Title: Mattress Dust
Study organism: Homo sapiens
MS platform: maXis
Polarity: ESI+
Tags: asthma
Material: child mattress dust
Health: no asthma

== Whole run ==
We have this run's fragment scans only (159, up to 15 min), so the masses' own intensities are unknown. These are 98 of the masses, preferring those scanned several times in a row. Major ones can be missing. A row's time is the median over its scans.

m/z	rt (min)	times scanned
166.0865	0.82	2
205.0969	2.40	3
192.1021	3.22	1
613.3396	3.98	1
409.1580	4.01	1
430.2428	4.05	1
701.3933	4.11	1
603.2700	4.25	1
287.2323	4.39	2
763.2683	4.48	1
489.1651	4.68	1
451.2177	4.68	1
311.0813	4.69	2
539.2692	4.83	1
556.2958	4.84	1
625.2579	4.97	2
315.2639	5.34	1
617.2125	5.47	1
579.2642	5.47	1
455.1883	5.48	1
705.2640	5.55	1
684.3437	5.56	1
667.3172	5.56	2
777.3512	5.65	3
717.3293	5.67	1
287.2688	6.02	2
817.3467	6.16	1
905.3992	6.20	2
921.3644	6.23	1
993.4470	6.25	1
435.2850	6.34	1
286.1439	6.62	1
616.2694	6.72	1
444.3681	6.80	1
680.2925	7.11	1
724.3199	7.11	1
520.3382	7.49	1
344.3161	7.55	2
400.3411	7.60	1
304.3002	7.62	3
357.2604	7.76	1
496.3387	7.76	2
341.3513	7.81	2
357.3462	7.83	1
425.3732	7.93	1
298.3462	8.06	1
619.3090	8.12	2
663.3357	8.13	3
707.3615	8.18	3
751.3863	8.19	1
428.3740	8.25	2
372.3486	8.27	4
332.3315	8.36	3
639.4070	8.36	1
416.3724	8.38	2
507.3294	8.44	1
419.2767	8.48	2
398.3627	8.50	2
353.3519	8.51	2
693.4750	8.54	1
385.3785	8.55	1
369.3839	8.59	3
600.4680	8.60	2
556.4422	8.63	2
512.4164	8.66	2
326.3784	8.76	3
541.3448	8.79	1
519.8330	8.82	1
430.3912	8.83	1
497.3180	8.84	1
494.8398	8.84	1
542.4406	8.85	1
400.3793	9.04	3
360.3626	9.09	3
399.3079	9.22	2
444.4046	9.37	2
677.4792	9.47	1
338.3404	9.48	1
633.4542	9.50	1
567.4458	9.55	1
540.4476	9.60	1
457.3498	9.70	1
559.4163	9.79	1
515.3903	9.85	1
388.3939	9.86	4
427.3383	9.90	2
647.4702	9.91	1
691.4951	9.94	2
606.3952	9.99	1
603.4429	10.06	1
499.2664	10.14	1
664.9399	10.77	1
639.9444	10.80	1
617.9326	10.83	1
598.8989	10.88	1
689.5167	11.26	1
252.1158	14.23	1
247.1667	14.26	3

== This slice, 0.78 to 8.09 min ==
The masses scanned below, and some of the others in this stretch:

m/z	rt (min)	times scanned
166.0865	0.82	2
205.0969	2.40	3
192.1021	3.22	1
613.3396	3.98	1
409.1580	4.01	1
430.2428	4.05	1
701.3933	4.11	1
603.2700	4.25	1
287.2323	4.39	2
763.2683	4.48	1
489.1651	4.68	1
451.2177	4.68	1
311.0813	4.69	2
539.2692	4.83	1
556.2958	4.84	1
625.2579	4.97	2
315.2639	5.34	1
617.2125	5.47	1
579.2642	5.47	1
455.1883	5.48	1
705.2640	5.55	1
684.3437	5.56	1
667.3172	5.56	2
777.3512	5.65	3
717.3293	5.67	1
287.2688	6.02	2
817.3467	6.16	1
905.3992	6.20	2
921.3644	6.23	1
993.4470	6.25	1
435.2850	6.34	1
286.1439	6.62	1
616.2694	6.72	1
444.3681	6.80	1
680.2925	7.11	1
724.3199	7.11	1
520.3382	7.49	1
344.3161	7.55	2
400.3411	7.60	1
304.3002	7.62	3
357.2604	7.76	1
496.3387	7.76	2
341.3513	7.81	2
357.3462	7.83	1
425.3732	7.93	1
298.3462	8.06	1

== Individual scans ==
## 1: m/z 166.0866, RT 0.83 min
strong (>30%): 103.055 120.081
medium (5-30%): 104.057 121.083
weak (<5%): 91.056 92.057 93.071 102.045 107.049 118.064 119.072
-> [M+H]+, C9H11NO2, NC(Cc1ccccc1)C(=O)O, Phenylalanine [level 2] Isomers are not excluded. (Organic acids and derivatives > Carboxylic acids and derivatives).
Peaks:
- 120.081 = C8H10N+ phenylalanine immonium
- 118.064 = C8H8N+
- 107.049 = C7H7O+
- 103.055 = C8H7+
- 93.071 = C7H9+ from *Cc1ccccc1

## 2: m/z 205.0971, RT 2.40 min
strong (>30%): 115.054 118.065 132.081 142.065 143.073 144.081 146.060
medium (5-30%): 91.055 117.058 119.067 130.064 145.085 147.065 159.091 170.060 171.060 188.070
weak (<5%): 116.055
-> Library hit: Tryptophan; C11H12N2O2; [M+H]+; OC(=O)C(N)Cc1c[nH]c2ccccc12. No standard was run, so an isomer is possible. (Indoles and derivatives).
Peaks:
- 188.070 = C11H10NO2+
- 170.060 = C11H8NO+
- 159.091 = C10H11N2+ tryptophan immonium
- 146.060 = C9H8NO+
- 144.081 = C10H10N+
- 142.065 = C10H8N+
- 132.081 = C9H10N+ from *Cc1c[nH]c2ccccc12
- 130.064 = C9H8N+ indolylmethyl (quinolinium)
- 118.065 = C8H8N+ from *c1c[nH]c2ccccc12
- 115.054 = C9H7+
- 91.055 = C7H7+

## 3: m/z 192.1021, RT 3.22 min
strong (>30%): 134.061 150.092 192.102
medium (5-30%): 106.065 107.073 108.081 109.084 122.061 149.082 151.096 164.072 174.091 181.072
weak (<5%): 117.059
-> Ion formula C11H14NO2+; adduct and structure open.
Peaks:
- 192.102 = precursor
- 174.091 = C11H12NO+
- 164.072 = C9H10NO2+
- 150.092 = C9H12NO+
- 134.061 = C8H8NO+
- 122.061 = C7H8NO+
- 108.081 = C7H10N+
- 106.065 = C7H8N+

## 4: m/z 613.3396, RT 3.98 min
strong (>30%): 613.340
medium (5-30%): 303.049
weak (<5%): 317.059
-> Ion formula C26H54NaO14+; adduct and structure open. Another ion of the same compound would help confirm this.

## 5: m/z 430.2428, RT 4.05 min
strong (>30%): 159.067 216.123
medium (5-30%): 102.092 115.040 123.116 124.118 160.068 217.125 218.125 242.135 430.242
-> Likely COC(=O)CCC(=O)OCCN1C(C)(C)CC(OC(=O)CCC(=O)OC)CC1(C)C (C21H35NO8, [M+H]+). Likely class: Carboxylic acids and derivatives.
Chance of each structure for C21H35NO8 [M+H]+:
- COC(=O)CCC(=O)OCCN1C(C)(C)CC(OC(=O)CCC(=O)OC)CC1(C)C (0.78)
- something else (0.22)
Peaks:
- 430.242 = precursor
- 216.123 = C10H18NO4+
- 159.067 = C7H11O4+ from *CCOC(=O)CCC(=O)OC
- 123.116 = C9H15+
- 115.040 = C5H7O3+ from *C(=O)CCC(=O)OC
- 102.092 = C5H12NO+

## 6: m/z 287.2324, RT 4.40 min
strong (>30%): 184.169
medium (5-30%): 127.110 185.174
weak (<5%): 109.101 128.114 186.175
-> Likely carboxymethyl-dimethyl-[3-(octanoylamino)propyl]azanium, CCCCCCCC(=O)NCCC[N+](C)(C)CC(=O)[O-] (C15H30N2O3, [M+H]+).
Chance of each structure for C15H30N2O3 [M+H]+:
- carboxymethyl-dimethyl-[3-(octanoylamino)propyl]azanium, CCCCCCCC(=O)NCCC[N+](C)(C)CC(=O)[O-] (0.82)
- something else (0.18)
Peaks:
- 184.169 = C11H22NO+ from *CCCNC(=O)CCCCCCC
- 127.110 = C8H15O+ from *C(=O)CCCCCCC

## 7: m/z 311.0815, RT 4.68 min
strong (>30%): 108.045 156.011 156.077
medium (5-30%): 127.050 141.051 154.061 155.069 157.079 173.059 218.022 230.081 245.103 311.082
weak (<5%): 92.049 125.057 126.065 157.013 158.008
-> Likely Sulfadimethoxine, COc1cc(NS(=O)(=O)c2ccc(N)cc2)nc(OC)n1 (C12H14N4O4S, [M+H]+). Likely class: Benzene and substituted derivatives.
Chance of each structure for C12H14N4O4S [M+H]+:
- Sulfadimethoxine, COc1cc(NS(=O)(=O)c2ccc(N)cc2)nc(OC)n1 (0.78)
- sulphamoprine, COc1cc(OC)nc(NS(=O)(=O)c2ccc(N)cc2)n1 (0.09)
- Sulfadoxine, COc1ncnc(NS(=O)(=O)c2ccc(N)cc2)c1OC (0.05)
- something else (0.08)
Peaks:
- 311.082 = precursor
- 245.103 = C12H13N4O2+
- 218.022 = C6H8N3O4S+ from *S(=O)(=O)Nc1cc(OC)nc(OC)n1
- 156.077 = C6H10N3O2+ from *Nc1cc(OC)nc(OC)n1
- 156.011 = C6H6NO2S+ from *S(=O)(=O)c1ccc(N)cc1
- 154.061 = C6H8N3O2+ from *Nc1cc(OC)nc(OC)n1
- 127.050 = C5H7N2O2+
- 108.045 = C6H6NO+
- 92.049 = C6H6N+ from *c1ccc(N)cc1

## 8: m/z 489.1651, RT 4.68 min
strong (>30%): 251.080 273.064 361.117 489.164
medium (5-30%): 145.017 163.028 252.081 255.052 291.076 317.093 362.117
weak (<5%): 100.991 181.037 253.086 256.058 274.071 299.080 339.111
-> Ranked ion formulas (unconfirmed): C27H25N2O7+, score 0.22. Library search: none.

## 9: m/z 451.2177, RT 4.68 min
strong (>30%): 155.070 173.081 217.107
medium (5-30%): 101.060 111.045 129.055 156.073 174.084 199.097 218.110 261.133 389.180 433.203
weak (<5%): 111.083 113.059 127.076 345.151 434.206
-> Ion C20H35O11+, likely [M+H]+ of C20H34O11; structure open. Likely class: Carboxylic acids and derivatives.
Chance of each structure for C20H34O11 [M+H]+:
- O=C(O)CCCCC(=O)OCCOCCOC(=O)CCCCC(=O)OCCOCCO (in silico) (0.08)
- O=C(CCCCC(=O)OCCOCCOC(=O)CCCCC(=O)OCCO)OCCO (in silico) (0.06)
- something else (0.86)
Peaks:
- 433.203 = C20H33O10+
- 389.180 = C18H29O9+
- 261.133 = C12H21O6+
- 217.107 = C10H17O5+
- 199.097 = C10H15O4+
- 173.081 = C8H13O4+
- 155.070 = C8H11O3+
- 129.055 = C6H9O3+
- 127.076 = C7H11O2+
- 111.045 = C6H7O2+
- 101.060 = C5H9O2+

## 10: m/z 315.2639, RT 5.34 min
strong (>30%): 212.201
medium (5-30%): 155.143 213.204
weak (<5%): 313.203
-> [M+H]+ of C17H34N2O3; best candidate, uncertain: carboxymethyl-[3-(decanoylamino)propyl]-dimethylazanium, CCCCCCCCCC(=O)NCCC[N+](C)(C)CC(=O)O.
Chance of each structure for C17H35N2O3 [M+H]+:
- carboxymethyl-[3-(decanoylamino)propyl]-dimethylazanium, CCCCCCCCCC(=O)NCCC[N+](C)(C)CC(=O)O (0.56)
- something else (0.44)
Peaks:
- 212.201 = C13H26NO+
- 155.143 = C10H19O+

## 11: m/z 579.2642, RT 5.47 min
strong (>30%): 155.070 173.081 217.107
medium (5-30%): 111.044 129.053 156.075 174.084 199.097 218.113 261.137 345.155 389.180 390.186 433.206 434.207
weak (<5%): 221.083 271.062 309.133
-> Ion C26H43O14+, likely [M+H]+ of C26H42O14; structure open.
Chance of each structure for C26H42O14 [M+H]+:
- O=C(O)CCCCC(=O)OCCOCCOC(=O)CCCCC(=O)OCCOCCOC(=O)CCCCC(=O)O (in silico) (0.18)
- something else (0.82)
Peaks:
- 433.206 = C20H33O10+
- 389.180 = C18H29O9+
- 345.155 = C16H25O8+
- 217.107 = C10H17O5+
- 199.097 = C10H15O4+
- 173.081 = C8H13O4+
- 155.070 = C8H11O3+
- 129.053 = C6H9O3+
- 111.044 = C6H7O2+

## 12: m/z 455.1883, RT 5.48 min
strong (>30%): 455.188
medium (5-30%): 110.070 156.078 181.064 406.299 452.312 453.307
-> Ion formula C20H32NaO10+; adduct and structure open. Another ion of the same compound would help confirm this.

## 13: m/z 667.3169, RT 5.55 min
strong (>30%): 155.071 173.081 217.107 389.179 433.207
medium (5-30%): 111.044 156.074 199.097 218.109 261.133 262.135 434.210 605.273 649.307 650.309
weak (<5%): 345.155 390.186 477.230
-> Ion C30H51O16+, likely [M+H]+ of C30H50O16; structure open. Likely class: Carboxylic acids and derivatives.
Peaks:
- 649.307 = C30H49O15+
- 605.273 = C28H45O14+
- 477.230 = C22H37O11+
- 433.207 = C20H33O10+
- 389.179 = C18H29O9+
- 345.155 = C16H25O8+
- 261.133 = C12H21O6+
- 217.107 = C10H17O5+
- 199.097 = C10H15O4+
- 173.081 = C8H13O4+
- 155.071 = C8H11O3+
- 111.044 = C6H7O2+

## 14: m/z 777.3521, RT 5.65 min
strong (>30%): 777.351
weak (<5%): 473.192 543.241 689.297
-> Ion C34H58NaO18+, likely [M+Na]+ of C34H58O18; structure open. Another ion of the same compound would help confirm this.

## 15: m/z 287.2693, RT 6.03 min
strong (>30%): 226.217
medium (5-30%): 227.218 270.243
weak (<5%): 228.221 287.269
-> Ion C16H35N2O2+, likely [M+H]+ of C16H34N2O2; structure open.
Chance of each structure for C16H34N2O2 [M+H]+:
- N-[2-(2-hydroxyethylamino)ethyl]dodecanamide, CCCCCCCCCCCC(=O)NCCNCCO (0.47)
- N-(2-aminoethyl)-N-(2-hydroxyethyl)dodecanamide, CCCCCCCCCCCC(=O)N(CCN)CCO (0.05)
- something else (0.48)
Peaks:
- 287.269 = precursor
- 270.243 = C16H32NO2+
- 226.217 = C14H28NO+

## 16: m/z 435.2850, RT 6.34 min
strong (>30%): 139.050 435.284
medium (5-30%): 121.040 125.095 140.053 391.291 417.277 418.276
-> Ion C24H39N2O5+, likely [M+H]+ of C24H38N2O5; structure open.
Chance of each structure for C24H38N2O5 [M+H]+:
- O=C(O)CCCCCCCCCCCCCCCCC(=O)Nc1ncccc1C(=O)O (in silico) (0.11)
- something else (0.89)
Peaks:
- 435.284 = precursor
- 417.277 = C24H37N2O4+
- 391.291 = C23H39N2O3+
- 139.050 = C6H7N2O2+
- 125.095 = C8H13O+
- 121.040 = C6H5N2O+

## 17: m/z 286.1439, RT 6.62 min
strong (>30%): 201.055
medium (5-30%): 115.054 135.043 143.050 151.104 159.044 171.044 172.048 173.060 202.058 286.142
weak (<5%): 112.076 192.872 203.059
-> Putatively Piperine (C17H19NO3, [M+H]+): O=C(C=CC=Cc1ccc2c(c1)OCO2)N1CCCCC1 A positional isomer or stereoisomer could give the same spectrum. Class: Alkaloids and derivatives.
Peaks:
- 286.142 = precursor
- 201.055 = C12H9O3+ from *C(=O)C=CC=Cc1ccc2c(c1)OCO2
- 173.060 = C11H9O2+ from *C=CC=Cc1ccc2c(c1)OCO2
- 171.044 = C11H7O2+
- 159.044 = C10H7O2+
- 143.050 = C10H7O+
- 135.043 = C8H7O2+
- 115.054 = C9H7+
- 112.076 = C6H10NO+ from *C(=O)N1CCCCC1

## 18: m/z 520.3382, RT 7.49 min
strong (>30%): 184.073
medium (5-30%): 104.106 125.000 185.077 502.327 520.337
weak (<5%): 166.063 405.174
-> Fragments are those of a lysophosphatidylcholine. Mass fits LPC 18:2, C26H50NO7P, as [M+H]+.
Peaks:
- 520.337 = precursor
- 502.327 = C26H49NO6P+
- 184.073 = C5H15NO4P+
- 166.063 = C5H13NO3P+
- 125.000 = C2H6O4P+
- 104.106 = C5H14NO+

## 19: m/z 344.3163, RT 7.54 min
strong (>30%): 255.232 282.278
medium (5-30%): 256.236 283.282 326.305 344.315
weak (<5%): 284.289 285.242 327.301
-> Tentative composition C20H42NO3+.
Peaks:
- 344.315 = precursor
- 326.305 = C20H40NO2+
- 282.278 = C18H36NO+
- 255.232 = C16H31O2+

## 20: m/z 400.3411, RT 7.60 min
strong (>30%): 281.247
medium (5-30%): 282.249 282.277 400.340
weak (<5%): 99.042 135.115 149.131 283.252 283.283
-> Ion C23H46NO4+, likely [M]+ of C23H46NO4; structure open.
Chance of each structure for C23H46NO4 [M]+:
- CCCCCCC=CCCCCCCCC(=O)OCC[N+](C)(CCO)CCO (0.25)
- 2-[(3S)-3-acetyloxyhexadecanoyl]oxyethyl-trimethylazanium, CCCCCCCCCCCCCC(CC(=O)OCC[N+](C)(C)C)OC(C)=O (0.09)
- something else (0.66)
Peaks:
- 400.340 = precursor
- 282.277 = C18H36NO+
- 281.247 = C18H33O2+

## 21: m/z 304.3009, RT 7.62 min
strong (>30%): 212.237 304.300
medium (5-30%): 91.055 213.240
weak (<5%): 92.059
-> Benzododecinium, CCCCCCCCCCCC[N+](C)(C)Cc1ccccc1 or a close isomer (C21H38N, [M]+). Likely class: Benzene and substituted derivatives.
Peaks:
- 304.300 = precursor
- 212.237 = C14H30N+
- 91.055 = C7H7+

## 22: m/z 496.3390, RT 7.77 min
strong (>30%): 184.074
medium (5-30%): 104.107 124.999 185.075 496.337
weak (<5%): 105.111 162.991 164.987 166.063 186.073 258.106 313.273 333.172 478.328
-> Fragments are those of a lysophosphatidylcholine. Mass fits LPC 16:0, C24H50NO7P, as [M+H]+. Branching and the place of the chain on the backbone are not determined.
Peaks:
- 496.337 = precursor
- 313.273 = C19H37O3+
- 124.999 = C2H6O4P+
- 104.107 = C5H14NO+

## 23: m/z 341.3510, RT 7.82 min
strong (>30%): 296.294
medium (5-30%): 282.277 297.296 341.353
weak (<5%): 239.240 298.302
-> Ion C21H45N2O+, likely [M+H]+ of C21H44N2O; structure open. Likely class: Fatty Acyls.
Chance of each structure for C21H44N2O [M+H]+:
- N-[3-(dimethylamino)propyl]hexadecanamide, CCCCCCCCCCCCCCCC(=O)NCCCN(C)C (0.42)
- N-[2-(dimethylamino)ethyl]-N-methylhexadecanamide, CCCCCCCCCCCCCCCC(=O)N(C)CCN(C)C (0.05)
- N-[2-(dimethylamino)ethyl]heptadecanamide, CCCCCCCCCCCCCCCCC(=O)NCCN(C)C (0.04)
- something else (0.49)
Peaks:
- 341.353 = precursor
- 296.294 = C19H38NO+
- 282.277 = C18H36NO+

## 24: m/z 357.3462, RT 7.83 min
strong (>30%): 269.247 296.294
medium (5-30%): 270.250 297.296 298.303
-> Tentative composition C21H45N2O2+.
Chance of each structure for C21H44N2O2 [M+H]+:
- 3-(hexadecanoylamino)-N,N-dimethylpropan-1-amine oxide, CCCCCCCCCCCCCCCC(=O)NCCC[N+](C)(C)[O-] (0.23)
- something else (0.77)
Peaks:
- 296.294 = C19H38NO+
- 269.247 = C17H33O2+

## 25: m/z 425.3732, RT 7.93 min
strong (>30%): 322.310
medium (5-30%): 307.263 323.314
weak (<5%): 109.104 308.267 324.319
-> Tentatively CCCCCCCCC=CCCCCCCCC(=O)NCCC[N+](C)(C)CC(=O)[O-] or a related isomer (C25H48N2O3, [M+H]+).
Peaks:
- 322.310 = C21H40NO+
- 307.263 = C20H35O2+

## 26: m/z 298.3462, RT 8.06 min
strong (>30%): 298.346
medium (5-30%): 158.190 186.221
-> Ion formula C20H44N+; adduct and structure open. Likely class: Organonitrogen compounds.
Peaks:
- 298.346 = precursor
- 186.221 = C12H28N+
- 158.190 = C10H24N+

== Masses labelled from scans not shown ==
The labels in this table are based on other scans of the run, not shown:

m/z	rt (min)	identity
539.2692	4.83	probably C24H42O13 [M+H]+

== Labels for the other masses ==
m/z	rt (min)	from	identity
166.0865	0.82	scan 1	putatively Phenylalanine, C9H11NO2 [M+H]+
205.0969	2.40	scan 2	putatively Tryptophan, C11H12N2O2 [M+H]+
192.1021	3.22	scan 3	C11H14NO2+
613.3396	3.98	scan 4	probably C26H54NaO14+
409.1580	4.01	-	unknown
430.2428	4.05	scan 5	likely COC(=O)CCC(=O)OCCN1C(C)(C)CC(OC(=O)CCC(=O)OC)CC1(C)C, C21H35NO8 [M+H]+, usually a lab contaminant
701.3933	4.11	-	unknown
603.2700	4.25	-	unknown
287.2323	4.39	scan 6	likely carboxymethyl-dimethyl-[3-(octanoylamino)propyl]azanium, C15H30N2O3 [M+H]+, usually a lab contaminant
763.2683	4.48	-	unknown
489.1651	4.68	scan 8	unknown
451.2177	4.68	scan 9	probably C20H34O11 [M+H]+
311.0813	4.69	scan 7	likely Sulfadimethoxine, C12H14N4O4S [M+H]+, often an added standard
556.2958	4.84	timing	probably [M+NH4]+ of the molecule that gives 539.2692 (C24H42O13)
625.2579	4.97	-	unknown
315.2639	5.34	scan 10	tentatively carboxymethyl-[3-(decanoylamino)propyl]-dimethylazanium, C17H34N2O3 [M+H]+, usually a lab contaminant
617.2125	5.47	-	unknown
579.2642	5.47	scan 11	probably C26H42O14 [M+H]+
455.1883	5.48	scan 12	probably C20H32NaO10+
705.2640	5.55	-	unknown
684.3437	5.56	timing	probably [M+NH4]+ of the molecule that gives 667.3172 (C30H50O16)
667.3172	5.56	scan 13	probably C30H50O16 [M+H]+
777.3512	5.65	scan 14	probably C34H58O18 [M+Na]+
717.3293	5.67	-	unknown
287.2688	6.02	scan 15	probably C16H34N2O2 [M+H]+
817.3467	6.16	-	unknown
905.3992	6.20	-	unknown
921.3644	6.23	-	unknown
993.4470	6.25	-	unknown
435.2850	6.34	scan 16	probably C24H38N2O5 [M+H]+
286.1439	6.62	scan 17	putatively Piperine, C17H19NO3 [M+H]+
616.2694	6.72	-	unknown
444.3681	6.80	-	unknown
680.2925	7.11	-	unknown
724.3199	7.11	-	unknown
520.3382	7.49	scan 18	LPC 18:2, C26H50NO7P [M+H]+
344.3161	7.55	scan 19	tentatively C20H42NO3+
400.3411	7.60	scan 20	probably C23H46NO4 [M]+
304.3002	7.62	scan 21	Benzododecinium or an isomer, C21H38N [M]+, usually a lab contaminant
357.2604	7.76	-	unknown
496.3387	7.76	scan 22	LPC 16:0, C24H50NO7P [M+H]+
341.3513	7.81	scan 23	probably C21H44N2O [M+H]+
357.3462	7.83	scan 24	tentatively C21H45N2O2+
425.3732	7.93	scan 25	tentatively CCCCCCCCC=CCCCCCCCC(=O)NCCC[N+](C)(C)CC(=O)[O-] or an isomer, C25H48N2O3 [M+H]+, usually a lab contaminant
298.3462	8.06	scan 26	C20H44N+

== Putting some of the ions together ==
- At 4.83 min, 2 masses probably come from one molecule, C24H42O13: 539.2692 [M+H]+ and 556.2958 [M+NH4]+.
- At 5.56 min, 2 masses probably come from one molecule, C30H50O16: 667.3172 [M+H]+ and 684.3437 [M+NH4]+.